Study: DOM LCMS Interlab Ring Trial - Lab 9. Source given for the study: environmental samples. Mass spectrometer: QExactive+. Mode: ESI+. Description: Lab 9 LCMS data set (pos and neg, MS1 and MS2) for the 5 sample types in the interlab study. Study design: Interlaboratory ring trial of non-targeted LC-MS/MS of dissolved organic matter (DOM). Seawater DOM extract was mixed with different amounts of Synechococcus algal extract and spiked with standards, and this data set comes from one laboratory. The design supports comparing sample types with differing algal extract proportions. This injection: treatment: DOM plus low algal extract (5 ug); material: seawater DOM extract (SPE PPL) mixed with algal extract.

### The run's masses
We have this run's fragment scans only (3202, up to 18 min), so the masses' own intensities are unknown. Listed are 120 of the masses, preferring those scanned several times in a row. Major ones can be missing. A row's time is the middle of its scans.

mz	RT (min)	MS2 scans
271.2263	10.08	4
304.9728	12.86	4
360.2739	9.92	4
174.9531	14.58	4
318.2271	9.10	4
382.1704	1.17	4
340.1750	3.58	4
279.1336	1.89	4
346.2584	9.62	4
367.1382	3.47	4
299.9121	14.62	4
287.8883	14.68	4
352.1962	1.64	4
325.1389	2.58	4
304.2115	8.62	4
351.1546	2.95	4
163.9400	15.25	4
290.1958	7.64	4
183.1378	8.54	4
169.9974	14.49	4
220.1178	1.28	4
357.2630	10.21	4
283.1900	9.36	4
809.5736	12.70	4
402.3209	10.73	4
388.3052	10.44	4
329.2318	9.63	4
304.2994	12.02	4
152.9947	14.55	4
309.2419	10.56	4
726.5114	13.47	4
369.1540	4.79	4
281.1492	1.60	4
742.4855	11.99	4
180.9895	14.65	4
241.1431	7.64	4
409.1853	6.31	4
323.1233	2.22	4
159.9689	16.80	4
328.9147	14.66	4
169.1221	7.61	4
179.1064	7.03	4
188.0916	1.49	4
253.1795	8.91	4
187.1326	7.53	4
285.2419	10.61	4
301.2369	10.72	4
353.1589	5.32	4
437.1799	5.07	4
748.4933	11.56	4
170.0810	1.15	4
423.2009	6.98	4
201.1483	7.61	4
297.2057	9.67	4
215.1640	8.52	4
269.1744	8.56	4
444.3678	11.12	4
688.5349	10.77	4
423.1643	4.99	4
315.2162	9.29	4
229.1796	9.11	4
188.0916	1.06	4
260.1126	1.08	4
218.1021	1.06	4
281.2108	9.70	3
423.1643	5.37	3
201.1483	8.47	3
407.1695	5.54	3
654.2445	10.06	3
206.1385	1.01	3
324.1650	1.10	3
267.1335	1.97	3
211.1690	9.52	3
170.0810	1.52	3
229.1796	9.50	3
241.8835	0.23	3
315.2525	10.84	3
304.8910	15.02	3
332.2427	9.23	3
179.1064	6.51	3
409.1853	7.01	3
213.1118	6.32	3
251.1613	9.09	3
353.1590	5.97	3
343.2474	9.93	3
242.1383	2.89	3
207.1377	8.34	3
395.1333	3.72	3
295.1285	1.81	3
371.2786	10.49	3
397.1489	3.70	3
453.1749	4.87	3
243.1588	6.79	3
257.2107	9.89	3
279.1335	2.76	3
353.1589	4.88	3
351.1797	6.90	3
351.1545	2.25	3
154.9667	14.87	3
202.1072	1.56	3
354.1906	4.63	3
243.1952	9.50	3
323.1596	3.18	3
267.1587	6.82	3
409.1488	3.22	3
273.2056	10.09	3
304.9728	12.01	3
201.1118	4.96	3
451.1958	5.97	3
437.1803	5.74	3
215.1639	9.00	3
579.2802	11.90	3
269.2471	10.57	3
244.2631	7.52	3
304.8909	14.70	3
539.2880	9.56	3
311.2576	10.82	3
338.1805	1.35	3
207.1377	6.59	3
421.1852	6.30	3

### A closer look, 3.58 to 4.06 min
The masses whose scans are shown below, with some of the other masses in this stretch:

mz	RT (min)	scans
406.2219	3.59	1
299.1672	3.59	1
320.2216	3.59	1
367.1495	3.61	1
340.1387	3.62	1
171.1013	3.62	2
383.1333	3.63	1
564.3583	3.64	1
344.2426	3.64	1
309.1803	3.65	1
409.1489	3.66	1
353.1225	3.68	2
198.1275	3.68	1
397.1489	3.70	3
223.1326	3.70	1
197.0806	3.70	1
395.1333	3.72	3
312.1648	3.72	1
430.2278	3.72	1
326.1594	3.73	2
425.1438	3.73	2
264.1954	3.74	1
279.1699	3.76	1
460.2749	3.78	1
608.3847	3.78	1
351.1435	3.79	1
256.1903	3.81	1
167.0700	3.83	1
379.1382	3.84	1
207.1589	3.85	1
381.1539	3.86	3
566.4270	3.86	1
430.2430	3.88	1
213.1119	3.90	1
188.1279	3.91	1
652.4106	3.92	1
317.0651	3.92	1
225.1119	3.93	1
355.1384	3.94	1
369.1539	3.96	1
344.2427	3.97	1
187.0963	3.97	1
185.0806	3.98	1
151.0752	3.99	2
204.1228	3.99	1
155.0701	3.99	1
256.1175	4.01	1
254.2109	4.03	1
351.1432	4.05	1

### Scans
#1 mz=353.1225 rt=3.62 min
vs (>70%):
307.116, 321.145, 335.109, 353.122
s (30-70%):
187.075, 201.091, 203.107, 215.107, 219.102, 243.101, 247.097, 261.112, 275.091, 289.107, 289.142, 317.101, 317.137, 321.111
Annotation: Ion formula C17H21O8+; adduct and structure open. (p = 0.99).
Fragment ions:
- m/z 353.122 precursor
- m/z 261.112 C15H17O4+ (C2H4O4 lost)
- m/z 247.097 C14H15O4+
- m/z 243.101 C15H15O3+
- m/z 219.102 C13H15O3+
- m/z 215.107 C14H15O2+
- m/z 203.107 C13H15O2+
- m/z 201.091 C13H13O2+
- m/z 187.075 C12H11O2+

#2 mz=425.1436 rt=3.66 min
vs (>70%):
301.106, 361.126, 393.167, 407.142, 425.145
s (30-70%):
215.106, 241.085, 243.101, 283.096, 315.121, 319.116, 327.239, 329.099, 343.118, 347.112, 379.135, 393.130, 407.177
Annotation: Best ion formula, uncertain: C20H25O10+. A better scan would help confirm this.

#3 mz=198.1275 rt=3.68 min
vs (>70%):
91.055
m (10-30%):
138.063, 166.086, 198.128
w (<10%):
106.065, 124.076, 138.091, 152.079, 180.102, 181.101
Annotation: Best ion formula, uncertain: C14H16N+. The call may need more than this one scan. (p = 0.69).
Fragment ions:
- m/z 198.128 precursor
- m/z 181.101 C14H13+ (NH3 lost)
- m/z 106.065 C7H8N+ (C7H8 lost)
- m/z 91.055 C7H7+

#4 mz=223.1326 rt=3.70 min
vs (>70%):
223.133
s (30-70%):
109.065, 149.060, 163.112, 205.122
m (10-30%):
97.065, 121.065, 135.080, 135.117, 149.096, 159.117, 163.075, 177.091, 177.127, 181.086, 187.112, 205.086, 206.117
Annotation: Ion formula C13H19O3+; adduct and structure open. (p = 1.00).
Fragment ions:
- m/z 223.133 precursor
- m/z 205.122 C13H17O2+ (H2O lost)
- m/z 187.112 C13H15O+ (2 H2O lost)
- m/z 181.086 C10H13O3+ (C3H6 lost)
- m/z 177.127 C12H17O+ (CH2O2 lost)
- m/z 177.091 C11H13O2+ (C2H6O lost)
- m/z 163.112 C11H15O+ (C2H4O2 lost)
- m/z 163.075 C10H11O2+ (C3H8O lost)
- m/z 159.117 C12H15+ (CH2O2 + H2O lost)
- m/z 149.096 C10H13O+ (C3H6O2 lost)
- m/z 149.060 C9H9O2+ (C4H10O lost)
- m/z 135.117 C10H15+ (C3H4O3 lost)
- m/z 135.080 C9H11O+ (C4H8O2 lost)
- m/z 121.065 C8H9O+
- m/z 109.065 C7H9O+
- m/z 97.065 C6H9O+

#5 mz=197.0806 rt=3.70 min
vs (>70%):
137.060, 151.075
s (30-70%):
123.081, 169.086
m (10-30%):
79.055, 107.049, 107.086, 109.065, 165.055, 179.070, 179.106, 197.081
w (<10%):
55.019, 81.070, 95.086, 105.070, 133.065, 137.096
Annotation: Ion formula C10H13O4+; adduct and structure open. (p = 1.00).
Fragment ions:
- m/z 197.081 precursor
- m/z 179.070 C10H11O3+ (H2O lost)
- m/z 169.086 C9H13O3+ (CO lost)
- m/z 165.055 C9H9O3+ (CH4O lost)
- m/z 151.075 C9H11O2+ (CH2O2 lost)
- m/z 137.060 C8H9O2+ (C2H4O2 lost)
- m/z 133.065 C9H9O+ (CH2O2 + H2O lost)
- m/z 123.081 C8H11O+ (C2H2O3 lost)
- m/z 109.065 C7H9O+ (C3H4O3 lost)
- m/z 107.086 C8H11+ (C2H2O4 lost)
- m/z 107.049 C7H7O+ (C3H6O3 lost)
- m/z 105.070 C8H9+ (C2H4O4 lost)
- m/z 95.086 C7H11+
- m/z 81.070 C6H9+
- m/z 79.055 C6H7+
- m/z 55.019 C3H3O+

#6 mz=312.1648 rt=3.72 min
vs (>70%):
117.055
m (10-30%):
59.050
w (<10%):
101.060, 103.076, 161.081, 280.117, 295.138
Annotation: Likely formula C12H22O8 ([M+NH4]+, ion C12H26NO8+). (p = 0.98).
Ranked candidates for C12H22O8 [M+NH4]+:
- COC(=O)COCCOCCOCCOCC(=O)OC: 9%
- CC(O)C(=O)OCCOCCOCCOC(=O)C(C)O: 8%
- O=C(O)CCOCCOCCOCCOCCC(=O)O: 6%
- COCC(=O)OCCOCCOCCOC(=O)COC: 4%
- other: 73%
Fragment ions:
- m/z 161.081 C7H13O4+
- m/z 117.055 C5H9O3+
- m/z 103.076 C5H11O2+
- m/z 101.060 C5H9O2+
- m/z 59.050 C3H7O+

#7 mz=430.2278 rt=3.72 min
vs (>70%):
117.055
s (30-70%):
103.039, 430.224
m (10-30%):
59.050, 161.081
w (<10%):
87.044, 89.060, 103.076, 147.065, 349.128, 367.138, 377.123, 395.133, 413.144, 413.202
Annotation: Likely COC(=O)COCCOCCOCCOCCOCCOCCOCC(=O)O (C17H32O11, [M+NH4]+). (p = 0.72). Class: Carboxylic acids and derivatives.
Ranked candidates for C17H32O11 [M+NH4]+:
- COC(=O)COCCOCCOCCOCCOCCOCCOCC(=O)O: 72%
- other: 28%
Fragment ions:
- m/z 413.202 C17H33O11+ (NH3 lost)
- m/z 161.081 C7H13O4+ from *CCOCCOCC(=O)OC
- m/z 147.065 C6H11O4+
- m/z 117.055 C5H9O3+ from *CCOCC(=O)OC
- m/z 103.076 C5H11O2+
- m/z 103.039 C4H7O3+
- m/z 89.060 C4H9O2+
- m/z 59.050 C3H7O+

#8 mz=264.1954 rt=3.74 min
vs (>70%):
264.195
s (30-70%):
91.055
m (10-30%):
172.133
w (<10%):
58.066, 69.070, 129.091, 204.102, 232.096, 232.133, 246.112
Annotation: Likely formula C16H26NO2 ([M]+, ion C16H26NO2+). (p = 0.91).
Ranked candidates:
- COC(=O)CCCCC[N+](C)(C)Cc1ccccc1 as [M]+ (in silico): 21%
- methyl 6-[benzyl(ethyl)amino]hexanoate, CCN(CCCCCC(=O)OC)Cc1ccccc1 as [M+H]+: 9%
- other: 70%
Fragment ions:
- m/z 264.195 precursor
- m/z 172.133 C9H18NO2+ (C7H8 lost)
- m/z 129.091 C7H13O2+
- m/z 91.055 C7H7+
- m/z 69.070 C5H9+
- m/z 58.066 C3H8N+

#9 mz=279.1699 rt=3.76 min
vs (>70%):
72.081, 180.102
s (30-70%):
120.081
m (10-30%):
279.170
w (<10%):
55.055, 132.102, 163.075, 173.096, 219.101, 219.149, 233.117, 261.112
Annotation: Tentatively COC(=O)C(Cc1ccccc1)NC(=O)C(N)C(C)C or a related isomer (C15H22N2O3, [M+H]+). (p = 0.57). Class: Carboxylic acids and derivatives.
Fragment ions:
- m/z 279.170 precursor
- m/z 233.117 C14H17O3+ (CH6N2 lost)
- m/z 180.102 C10H14NO2+ (C5H9NO lost)
- m/z 163.075 C10H11O2+
- m/z 132.102 C6H14NO2+
- m/z 120.081 C8H10N+
- m/z 72.081 C4H10N+
- m/z 55.055 C4H7+

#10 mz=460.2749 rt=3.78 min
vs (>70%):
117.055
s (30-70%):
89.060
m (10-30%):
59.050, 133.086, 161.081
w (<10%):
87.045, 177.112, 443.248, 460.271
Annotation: Likely COC(=O)COCCOCCOCCOCCOCCOCCOCCOCCO (C19H38O11, [M+NH4]+). (p = 0.73).
Ranked candidates for C19H38O11 [M+NH4]+:
- COC(=O)COCCOCCOCCOCCOCCOCCOCCOCCO: 73%
- O=C(O)CCOCCOCCOCCOCCOCCOCCOCCOCCO: 5%
- other: 22%
Fragment ions:
- m/z 460.271 precursor
- m/z 177.112 C8H17O4+ from *CCOCCOCCOCCO
- m/z 161.081 C7H13O4+
- m/z 133.086 C6H13O3+ from *CCOCCOCCO
- m/z 117.055 C5H9O3+
- m/z 89.060 C4H9O2+ from *CCOCCO
- m/z 59.050 C3H7O+

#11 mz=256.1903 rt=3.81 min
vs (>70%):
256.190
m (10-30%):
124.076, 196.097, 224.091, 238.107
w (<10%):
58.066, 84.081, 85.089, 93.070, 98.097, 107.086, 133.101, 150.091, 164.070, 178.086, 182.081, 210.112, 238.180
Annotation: Best ion formula, uncertain: C14H26NO3+. The call may need more than this one scan.

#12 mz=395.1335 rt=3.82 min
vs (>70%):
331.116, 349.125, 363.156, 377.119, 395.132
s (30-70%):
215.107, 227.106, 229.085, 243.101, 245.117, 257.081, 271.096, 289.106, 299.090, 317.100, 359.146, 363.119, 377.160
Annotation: Likely formula C19H22O9 ([M+H]+, ion C19H23O9+).

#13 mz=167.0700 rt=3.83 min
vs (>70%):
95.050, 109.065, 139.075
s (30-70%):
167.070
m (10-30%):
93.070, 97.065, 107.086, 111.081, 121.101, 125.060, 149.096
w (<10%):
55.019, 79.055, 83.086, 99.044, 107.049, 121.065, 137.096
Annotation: Ion formula C9H11O3+; adduct and structure open. (p = 1.00).
Fragment ions:
- m/z 167.070 precursor
- m/z 139.075 C8H11O2+ (CO lost)
- m/z 125.060 C7H9O2+ (C2H2O lost)
- m/z 121.065 C8H9O+ (CH2O2 lost)
- m/z 111.081 C7H11O+ (C2O2 lost)
- m/z 109.065 C7H9O+ (C2H2O2 lost)
- m/z 107.049 C7H7O+ (C2H4O2 lost)
- m/z 99.044 C5H7O2+ (C4H4O lost)
- m/z 97.065 C6H9O+ (C3H2O2 lost)
- m/z 95.050 C6H7O+ (C3H4O2 lost)
- m/z 93.070 C7H9+ (C2H2O3 lost)
- m/z 83.086 C6H11+ (C3O3 lost)
- m/z 79.055 C6H7+ (C3H4O3 lost)
- m/z 55.019 C3H3O+

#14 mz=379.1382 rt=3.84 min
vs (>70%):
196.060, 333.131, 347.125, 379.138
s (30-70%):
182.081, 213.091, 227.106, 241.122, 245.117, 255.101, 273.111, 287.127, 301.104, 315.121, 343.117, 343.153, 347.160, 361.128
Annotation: Ion formula C19H23O8+; adduct and structure open. A better scan would help confirm this.

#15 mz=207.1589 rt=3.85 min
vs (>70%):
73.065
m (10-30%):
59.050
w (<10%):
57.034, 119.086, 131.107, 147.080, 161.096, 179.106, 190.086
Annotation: Likely formula C10H22O4 ([M+H]+, ion C10H23O4+). (p = 0.96).
Ranked candidates for C10H22O4 [M+H]+:
- COCC(C)OCC(C)OCC(C)O: 44%
- 2-[2-(2-methoxypropoxy)propoxy]propan-1-ol, COC(C)COC(C)COC(C)CO: 4%
- other: 52%
Fragment ions:
- m/z 131.107 C7H15O2+ (C3H8O2 lost)
- m/z 73.065 C4H9O+
- m/z 59.050 C3H7O+
- m/z 57.034 C3H5O+

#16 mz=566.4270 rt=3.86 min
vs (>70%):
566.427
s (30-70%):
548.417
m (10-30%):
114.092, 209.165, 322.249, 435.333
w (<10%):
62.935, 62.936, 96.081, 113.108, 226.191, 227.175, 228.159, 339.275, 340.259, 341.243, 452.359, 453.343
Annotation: [M+H]+ of C30H55N5O5; best candidate, uncertain: O=C1CCCCCNC(=O)CCCCCNC(=O)CCCCCNC(=O)CCCCCNC(=O)CCCCCN1. (p = 0.58).
Ranked candidates for C30H55N5O5 [M+H]+:
- O=C1CCCCCNC(=O)CCCCCNC(=O)CCCCCNC(=O)CCCCCNC(=O)CCCCCN1: 58%
- other: 42%
Fragment ions:
- m/z 566.427 precursor
- m/z 548.417 C30H54N5O4+ (H2O lost)
- m/z 435.333 C24H43N4O3+
- m/z 341.243 C16H31N5O3+•
- m/z 339.275 C18H35N4O2+
- m/z 228.159 C12H22NO3+
- m/z 226.191 C12H24N3O+
- m/z 209.165 C12H21N2O+
- m/z 114.092 C6H12NO+
- m/z 113.108 C6H13N2+
- m/z 96.081 C6H10N+

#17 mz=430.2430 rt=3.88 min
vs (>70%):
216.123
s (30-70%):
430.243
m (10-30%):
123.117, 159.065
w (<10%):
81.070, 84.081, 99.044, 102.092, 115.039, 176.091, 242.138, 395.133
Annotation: Likely COC(=O)CCC(=O)OCCN1C(C)(C)CC(OC(=O)CCC(=O)OC)CC1(C)C (C21H35NO8, [M+H]+). (p = 0.77). Class: Carboxylic acids and derivatives.
Ranked candidates for C21H35NO8 [M+H]+:
- COC(=O)CCC(=O)OCCN1C(C)(C)CC(OC(=O)CCC(=O)OC)CC1(C)C: 77%
- other: 23%
Fragment ions:
- m/z 430.243 precursor
- m/z 216.123 C10H18NO4+
- m/z 176.091 C7H14NO4+
- m/z 159.065 C7H11O4+ from *CCOC(=O)CCC(=O)OC
- m/z 123.117 C9H15+
- m/z 115.039 C5H7O3+ from *C(=O)CCC(=O)OC
- m/z 102.092 C5H12NO+
- m/z 99.044 C5H7O2+
- m/z 84.081 C5H10N+ tetrahydropyridinium (piperidine type)
- m/z 81.070 C6H9+

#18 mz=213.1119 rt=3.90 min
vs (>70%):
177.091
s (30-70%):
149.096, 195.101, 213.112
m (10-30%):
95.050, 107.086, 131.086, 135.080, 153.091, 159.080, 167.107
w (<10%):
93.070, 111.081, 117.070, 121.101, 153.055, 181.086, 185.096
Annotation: Likely formula C11H16O4 ([M+H]+, ion C11H17O4+). (p = 0.75).
Fragment ions:
- m/z 213.112 precursor
- m/z 195.101 C11H15O3+ (H2O lost)
- m/z 181.086 C10H13O3+ (CH4O lost)
- m/z 177.091 C11H13O2+ (2 H2O lost)
- m/z 167.107 C10H15O2+ (CH2O2 lost)
- m/z 159.080 C11H11O+ (3 H2O lost)
- m/z 153.091 C9H13O2+ (C2H4O2 lost)
- m/z 153.055 C8H9O3+ (C3H8O lost)
- m/z 149.096 C10H13O+ (CH2O2 + H2O lost)
- m/z 135.080 C9H11O+ (C2H6O3 lost)
- m/z 131.086 C10H11+
- m/z 121.101 C9H13+ (C2H4O4 lost)
- m/z 117.070 C9H9+
- m/z 111.081 C7H11O+
- m/z 107.086 C8H11+
- m/z 95.050 C6H7O+
- m/z 93.070 C7H9+

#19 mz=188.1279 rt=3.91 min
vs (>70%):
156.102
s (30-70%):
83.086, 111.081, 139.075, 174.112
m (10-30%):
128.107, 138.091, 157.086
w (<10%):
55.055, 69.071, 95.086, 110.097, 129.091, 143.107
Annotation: Likely formula C9H17NO3 ([M+H]+, ion C9H18NO3+). (p = 0.93). Class: Fatty Acyls.
Ranked candidates for C9H17NO3 [M+H]+:
- methyl 8-amino-8-oxooctanoate, COC(=O)CCCCCCC(N)=O: 35%
- 9-amino-9-oxononanoic acid, NC(=O)CCCCCCCC(=O)O: 4%
- other: 61%
Fragment ions:
- m/z 174.112 C8H16NO3+ (CH2 lost)
- m/z 157.086 C8H13O3+ (CH5N lost)
- m/z 156.102 C8H14NO2+ (CH4O lost)
- m/z 143.107 C8H15O2+ (CH3NO lost)
- m/z 139.075 C8H11O2+
- m/z 138.091 C8H12NO+
- m/z 128.107 C7H14NO+ (C2H4O2 lost)
- m/z 111.081 C7H11O+ (C2H7NO2 lost)
- m/z 83.086 C6H11+
- m/z 69.071 C5H9+
- m/z 55.055 C4H7+

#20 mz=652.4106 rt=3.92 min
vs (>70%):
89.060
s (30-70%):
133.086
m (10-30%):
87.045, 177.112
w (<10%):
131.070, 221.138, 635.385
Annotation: Level 3: C28H58O15 | [M+NH4]+ | HO-PEG14-OH or isomer | O(CCOCCOCCOCCOCCO)CCOCCOCCOCCOCCOCCOCCOCCOCCO.
Fragment ions:
- m/z 635.385 C28H59O15+ (NH3 lost)
- m/z 221.138 C10H21O5+
- m/z 177.112 C8H17O4+
- m/z 133.086 C6H13O3+
- m/z 131.070 C6H11O3+
- m/z 89.060 C4H9O2+
- m/z 87.045 C4H7O2+

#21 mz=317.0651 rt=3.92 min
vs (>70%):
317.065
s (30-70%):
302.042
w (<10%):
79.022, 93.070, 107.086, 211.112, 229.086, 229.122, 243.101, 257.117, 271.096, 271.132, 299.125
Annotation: Ion formula C16H13O7+; adduct and structure open. (p = 0.99).
Fragment ions:
- m/z 317.065 precursor
- m/z 302.042 C15H10O7+•

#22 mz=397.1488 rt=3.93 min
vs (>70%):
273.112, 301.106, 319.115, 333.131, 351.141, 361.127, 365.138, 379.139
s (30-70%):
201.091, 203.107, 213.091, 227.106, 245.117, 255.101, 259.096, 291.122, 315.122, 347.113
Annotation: Likely formula C19H24O9 ([M+H]+, ion C19H25O9+). (p = 0.94).
Fragment ions:
- m/z 379.139 C19H23O8+ (H2O lost)
- m/z 347.113 C18H19O7+
- m/z 273.112 C16H17O4+
- m/z 259.096 C15H15O4+
- m/z 245.117 C15H17O3+
- m/z 227.106 C15H15O2+
- m/z 213.091 C14H13O2+
- m/z 203.107 C13H15O2+
- m/z 201.091 C13H13O2+

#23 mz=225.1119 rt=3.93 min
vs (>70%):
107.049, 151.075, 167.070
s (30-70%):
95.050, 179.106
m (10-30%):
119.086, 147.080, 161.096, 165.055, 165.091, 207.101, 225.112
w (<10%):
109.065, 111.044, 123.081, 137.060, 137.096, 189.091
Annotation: Ion formula C12H17O4+; adduct and structure open. (p = 1.00).
Fragment ions:
- m/z 225.112 precursor
- m/z 207.101 C12H15O3+ (H2O lost)
- m/z 189.091 C12H13O2+ (2 H2O lost)
- m/z 179.106 C11H15O2+ (CH2O2 lost)
- m/z 167.070 C9H11O3+ (C3H6O lost)
- m/z 165.091 C10H13O2+ (C2H4O2 lost)
- m/z 165.055 C9H9O3+ (C3H8O lost)
- m/z 161.096 C11H13O+ (CH2O2 + H2O lost)
- m/z 151.075 C9H11O2+ (C3H6O2 lost)
- m/z 147.080 C10H11O+ (C2H6O3 lost)
- m/z 137.096 C9H13O+ (C3H4O3 lost)
- m/z 137.060 C8H9O2+ (C4H8O2 lost)
- m/z 123.081 C8H11O+
- m/z 119.086 C9H11+
- m/z 111.044 C6H7O2+
- m/z 109.065 C7H9O+
- m/z 107.049 C7H7O+
- m/z 95.050 C6H7O+

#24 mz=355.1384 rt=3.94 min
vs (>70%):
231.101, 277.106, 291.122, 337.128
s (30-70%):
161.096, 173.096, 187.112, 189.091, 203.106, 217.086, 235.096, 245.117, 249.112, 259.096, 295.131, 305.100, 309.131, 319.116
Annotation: Likely formula C17H22O8 ([M+H]+, ion C17H23O8+). (p = 0.95).
Fragment ions:
- m/z 337.128 C17H21O7+ (H2O lost)
- m/z 259.096 C15H15O4+
- m/z 249.112 C14H17O4+
- m/z 245.117 C15H17O3+
- m/z 235.096 C13H15O4+
- m/z 231.101 C14H15O3+
- m/z 217.086 C13H13O3+
- m/z 203.106 C13H15O2+
- m/z 189.091 C12H13O2+
- m/z 187.112 C13H15O+
- m/z 173.096 C12H13O+
- m/z 161.096 C11H13O+

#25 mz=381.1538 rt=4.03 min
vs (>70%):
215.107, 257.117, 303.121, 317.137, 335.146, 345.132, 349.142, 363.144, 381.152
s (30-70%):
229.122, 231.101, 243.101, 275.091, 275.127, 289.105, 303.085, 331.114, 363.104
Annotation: Likely formula C19H24O8 ([M+H]+, ion C19H25O8+).

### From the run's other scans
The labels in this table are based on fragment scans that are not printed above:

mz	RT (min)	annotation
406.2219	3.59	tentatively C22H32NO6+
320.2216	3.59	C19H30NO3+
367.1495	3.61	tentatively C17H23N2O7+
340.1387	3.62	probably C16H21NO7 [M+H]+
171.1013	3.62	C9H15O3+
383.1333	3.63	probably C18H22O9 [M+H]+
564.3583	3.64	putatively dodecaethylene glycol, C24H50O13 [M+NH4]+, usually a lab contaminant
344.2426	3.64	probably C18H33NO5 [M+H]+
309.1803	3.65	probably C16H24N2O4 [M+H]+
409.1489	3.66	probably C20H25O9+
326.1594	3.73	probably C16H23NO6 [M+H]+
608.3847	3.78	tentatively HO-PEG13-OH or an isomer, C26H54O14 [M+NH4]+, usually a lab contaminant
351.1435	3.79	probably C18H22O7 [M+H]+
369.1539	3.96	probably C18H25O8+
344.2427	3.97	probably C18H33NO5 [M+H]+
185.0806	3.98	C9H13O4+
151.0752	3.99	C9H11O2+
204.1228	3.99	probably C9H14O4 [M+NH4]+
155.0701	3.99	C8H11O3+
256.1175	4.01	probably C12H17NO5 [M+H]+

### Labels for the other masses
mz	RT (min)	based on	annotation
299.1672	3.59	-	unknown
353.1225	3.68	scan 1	C17H21O8+
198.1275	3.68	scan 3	tentatively C14H16N+
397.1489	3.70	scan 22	probably C19H24O9 [M+H]+
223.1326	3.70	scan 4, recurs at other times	C13H19O3+ (perhaps background, or a peak's tail)
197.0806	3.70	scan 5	C10H13O4+
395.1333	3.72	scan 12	probably C19H22O9 [M+H]+
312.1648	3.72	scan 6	probably C12H22O8 [M+NH4]+
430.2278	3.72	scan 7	likely COC(=O)COCCOCCOCCOCCOCCOCCOCC(=O)O, C17H32O11 [M+NH4]+, usually a lab contaminant
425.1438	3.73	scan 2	tentatively C20H25O10+
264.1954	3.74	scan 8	probably C16H26NO2 [M]+
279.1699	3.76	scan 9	tentatively COC(=O)C(Cc1ccccc1)NC(=O)C(N)C(C)C or an isomer, C15H22N2O3 [M+H]+
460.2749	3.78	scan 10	likely COC(=O)COCCOCCOCCOCCOCCOCCOCCOCCO, C19H38O11 [M+NH4]+, usually a lab contaminant
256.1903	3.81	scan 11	tentatively C14H26NO3+
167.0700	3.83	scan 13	C9H11O3+
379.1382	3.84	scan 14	probably C19H23O8+
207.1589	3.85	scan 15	probably C10H22O4 [M+H]+
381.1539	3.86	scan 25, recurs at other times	probably C19H24O8 [M+H]+ (perhaps background, or a peak's tail)
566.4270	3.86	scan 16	tentatively O=C1CCCCCNC(=O)CCCCCNC(=O)CCCCCNC(=O)CCCCCNC(=O)CCCCCN1, C30H55N5O5 [M+H]+, usually a lab contaminant
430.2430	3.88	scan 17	likely COC(=O)CCC(=O)OCCN1C(C)(C)CC(OC(=O)CCC(=O)OC)CC1(C)C, C21H35NO8 [M+H]+, usually a lab contaminant
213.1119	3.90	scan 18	probably C11H16O4 [M+H]+
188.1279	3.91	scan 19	probably C9H17NO3 [M+H]+
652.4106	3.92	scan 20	tentatively HO-PEG14-OH or an isomer, C28H58O15 [M+NH4]+, usually a lab contaminant
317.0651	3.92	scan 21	C16H13O7+
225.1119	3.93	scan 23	C12H17O4+
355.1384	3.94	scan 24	probably C17H22O8 [M+H]+
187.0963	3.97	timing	probably [M+H]+ of the molecule that gives 204.1228 (C9H14O4)
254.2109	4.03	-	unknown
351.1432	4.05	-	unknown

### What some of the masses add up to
- At 3.99 min, 2 masses probably come from one molecule, C9H14O4: 204.1228 [M+NH4]+ and 187.0963 [M+H]+.